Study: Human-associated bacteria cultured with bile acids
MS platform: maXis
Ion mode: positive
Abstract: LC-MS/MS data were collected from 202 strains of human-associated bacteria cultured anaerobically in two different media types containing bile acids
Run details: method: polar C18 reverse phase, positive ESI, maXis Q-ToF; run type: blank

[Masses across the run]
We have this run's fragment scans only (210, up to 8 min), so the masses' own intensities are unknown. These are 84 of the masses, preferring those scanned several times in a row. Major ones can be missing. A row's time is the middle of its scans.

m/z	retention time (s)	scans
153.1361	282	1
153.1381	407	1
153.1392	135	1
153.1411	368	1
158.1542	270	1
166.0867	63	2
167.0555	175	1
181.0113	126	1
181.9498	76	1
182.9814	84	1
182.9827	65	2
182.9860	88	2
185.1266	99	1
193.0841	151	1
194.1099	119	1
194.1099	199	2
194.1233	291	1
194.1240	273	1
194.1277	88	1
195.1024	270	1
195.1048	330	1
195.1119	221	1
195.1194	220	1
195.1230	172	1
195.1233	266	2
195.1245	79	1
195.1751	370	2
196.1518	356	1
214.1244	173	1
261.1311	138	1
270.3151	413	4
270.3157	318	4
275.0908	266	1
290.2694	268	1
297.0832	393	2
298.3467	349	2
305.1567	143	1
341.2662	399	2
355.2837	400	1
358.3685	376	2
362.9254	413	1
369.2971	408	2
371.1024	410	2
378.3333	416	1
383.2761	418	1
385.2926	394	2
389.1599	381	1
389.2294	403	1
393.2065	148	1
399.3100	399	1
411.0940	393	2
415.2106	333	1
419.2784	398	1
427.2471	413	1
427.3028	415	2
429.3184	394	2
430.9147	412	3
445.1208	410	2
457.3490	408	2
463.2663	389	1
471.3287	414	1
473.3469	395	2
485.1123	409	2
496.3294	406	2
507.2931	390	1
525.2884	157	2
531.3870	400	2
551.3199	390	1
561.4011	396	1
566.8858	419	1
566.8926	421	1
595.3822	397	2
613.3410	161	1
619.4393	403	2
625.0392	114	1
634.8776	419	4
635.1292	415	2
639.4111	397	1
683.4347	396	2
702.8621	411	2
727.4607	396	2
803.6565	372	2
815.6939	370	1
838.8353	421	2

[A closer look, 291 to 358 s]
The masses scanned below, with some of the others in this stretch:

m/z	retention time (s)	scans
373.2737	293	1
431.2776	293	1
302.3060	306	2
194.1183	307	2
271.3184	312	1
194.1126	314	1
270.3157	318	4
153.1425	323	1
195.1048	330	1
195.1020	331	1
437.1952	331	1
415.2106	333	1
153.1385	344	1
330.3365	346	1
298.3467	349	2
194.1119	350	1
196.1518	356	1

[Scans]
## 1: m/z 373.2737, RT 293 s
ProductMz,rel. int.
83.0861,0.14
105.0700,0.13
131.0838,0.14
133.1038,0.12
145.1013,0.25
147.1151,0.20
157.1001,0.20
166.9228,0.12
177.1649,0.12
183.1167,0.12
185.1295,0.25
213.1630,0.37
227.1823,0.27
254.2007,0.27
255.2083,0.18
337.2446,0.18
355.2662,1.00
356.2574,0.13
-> Ion formula C24H37O3+; adduct and structure open.

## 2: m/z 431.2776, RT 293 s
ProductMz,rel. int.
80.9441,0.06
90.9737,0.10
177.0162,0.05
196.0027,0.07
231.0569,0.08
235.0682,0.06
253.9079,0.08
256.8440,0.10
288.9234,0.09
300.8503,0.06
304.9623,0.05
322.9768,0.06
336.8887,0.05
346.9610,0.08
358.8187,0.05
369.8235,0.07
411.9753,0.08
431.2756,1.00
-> Ion formula C24H40NaO5+; adduct and structure open. A better scan would help confirm this.

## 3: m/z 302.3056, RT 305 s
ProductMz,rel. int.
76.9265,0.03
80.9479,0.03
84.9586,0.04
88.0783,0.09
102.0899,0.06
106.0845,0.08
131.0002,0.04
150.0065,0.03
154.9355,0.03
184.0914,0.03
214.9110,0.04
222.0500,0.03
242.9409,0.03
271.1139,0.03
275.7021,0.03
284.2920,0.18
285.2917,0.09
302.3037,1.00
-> Best ion formula, uncertain: C18H40NO2+.

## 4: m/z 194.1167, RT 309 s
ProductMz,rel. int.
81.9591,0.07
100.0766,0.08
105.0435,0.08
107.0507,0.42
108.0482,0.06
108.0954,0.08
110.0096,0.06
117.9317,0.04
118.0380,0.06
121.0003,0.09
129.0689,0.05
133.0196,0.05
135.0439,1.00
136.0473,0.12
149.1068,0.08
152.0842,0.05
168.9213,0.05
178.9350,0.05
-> Ion formula C11H16NO2+; adduct and structure open. A better scan would help confirm this. Confidence 0.96.
Assigned peaks:
- 100.0766 C5H10NO+ (loss of C6H6O)
- 129.0689 C10H9+
- 135.0439 C8H7O2+ (loss of C3H9N)
Ranked candidates:
- 0.13 (4-carboxyphenyl)methyl-trimethylazanium, C[N+](C)(C)Cc1ccc(C(=O)O)cc1 as [M]+
- 0.03 2-phenyl-2-(trimethylazaniumyl)acetate, C[N+](C)(C)C(C(=O)[O-])c1ccccc1 as [M+H]+
- 0.03 C[N+](C)(C)CC(=O)c1ccc(O)cc1 as [M]+ (in silico)
- 0.81 none of these

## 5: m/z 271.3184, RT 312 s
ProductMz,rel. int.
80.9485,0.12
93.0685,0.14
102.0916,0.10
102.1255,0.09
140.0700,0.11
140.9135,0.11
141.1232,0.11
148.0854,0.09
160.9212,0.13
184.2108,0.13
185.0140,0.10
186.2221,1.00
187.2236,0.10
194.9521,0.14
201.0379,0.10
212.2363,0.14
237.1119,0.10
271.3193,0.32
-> Best ion formula, uncertain: C18H40N+. What was isolated is the M+1 isotope of that ion.

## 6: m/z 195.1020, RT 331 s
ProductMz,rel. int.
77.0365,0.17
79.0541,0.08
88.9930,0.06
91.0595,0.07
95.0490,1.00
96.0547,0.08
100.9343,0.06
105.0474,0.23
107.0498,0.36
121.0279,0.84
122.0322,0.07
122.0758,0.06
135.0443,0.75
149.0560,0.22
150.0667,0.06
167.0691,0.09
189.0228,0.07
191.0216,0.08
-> C11H15O3+; most likely C11H14O3 as [M+H]+. No structure assigned. A better scan would help confirm this. Confidence 0.79.
Assigned peaks:
- 79.0541 C6H7+
- 95.0490 C6H7O+
- 107.0498 C7H7O+ (loss of C4H8O2)
- 121.0279 C7H5O2+ (loss of C4H10O)
- 135.0443 C8H7O2+ (loss of C3H8O)
Ranked candidates for C11H14O3 [M+H]+:
- 0.15 Butyl paraben, CCCCOC(=O)c1ccc(O)cc1
- 0.05 Isobutyl 4-hydroxybenzoate, CC(C)COC(=O)c1ccc(O)cc1
- 0.80 none of these

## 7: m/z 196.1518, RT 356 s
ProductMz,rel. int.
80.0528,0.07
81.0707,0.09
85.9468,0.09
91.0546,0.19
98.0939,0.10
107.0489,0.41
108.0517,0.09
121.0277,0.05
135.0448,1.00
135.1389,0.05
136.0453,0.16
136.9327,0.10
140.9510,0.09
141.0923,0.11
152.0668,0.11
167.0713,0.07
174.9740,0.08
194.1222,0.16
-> No confident formula. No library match.

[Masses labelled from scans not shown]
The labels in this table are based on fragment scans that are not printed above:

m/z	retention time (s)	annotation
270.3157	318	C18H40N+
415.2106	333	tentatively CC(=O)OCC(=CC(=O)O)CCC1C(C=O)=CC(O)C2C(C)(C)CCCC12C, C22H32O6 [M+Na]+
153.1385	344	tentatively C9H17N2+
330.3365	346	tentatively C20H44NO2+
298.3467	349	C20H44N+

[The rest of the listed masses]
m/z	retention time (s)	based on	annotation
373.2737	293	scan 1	probably C24H37O3+
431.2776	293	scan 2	probably C24H40NaO5+
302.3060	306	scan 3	tentatively C18H40NO2+
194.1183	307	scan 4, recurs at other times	probably C11H16NO2+ (perhaps background, or a peak's tail)
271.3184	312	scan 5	perhaps an isotope peak of C18H40N+
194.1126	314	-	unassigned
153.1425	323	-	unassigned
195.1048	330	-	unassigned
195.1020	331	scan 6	probably C11H14O3 [M+H]+
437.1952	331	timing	probably [M+2Na-H]+ of the molecule that gives 415.2106 (C22H32O6)
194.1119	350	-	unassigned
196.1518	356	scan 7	unassigned

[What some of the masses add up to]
- At 333 s, 2 masses probably come from one molecule, tentatively CC(=O)OCC(=CC(=O)O)CCC1C(C=O)=CC(O)C2C(C)(C)CCCC12C (C22H32O6): 415.2106 [M+Na]+ and 437.1952 [M+2Na-H]+.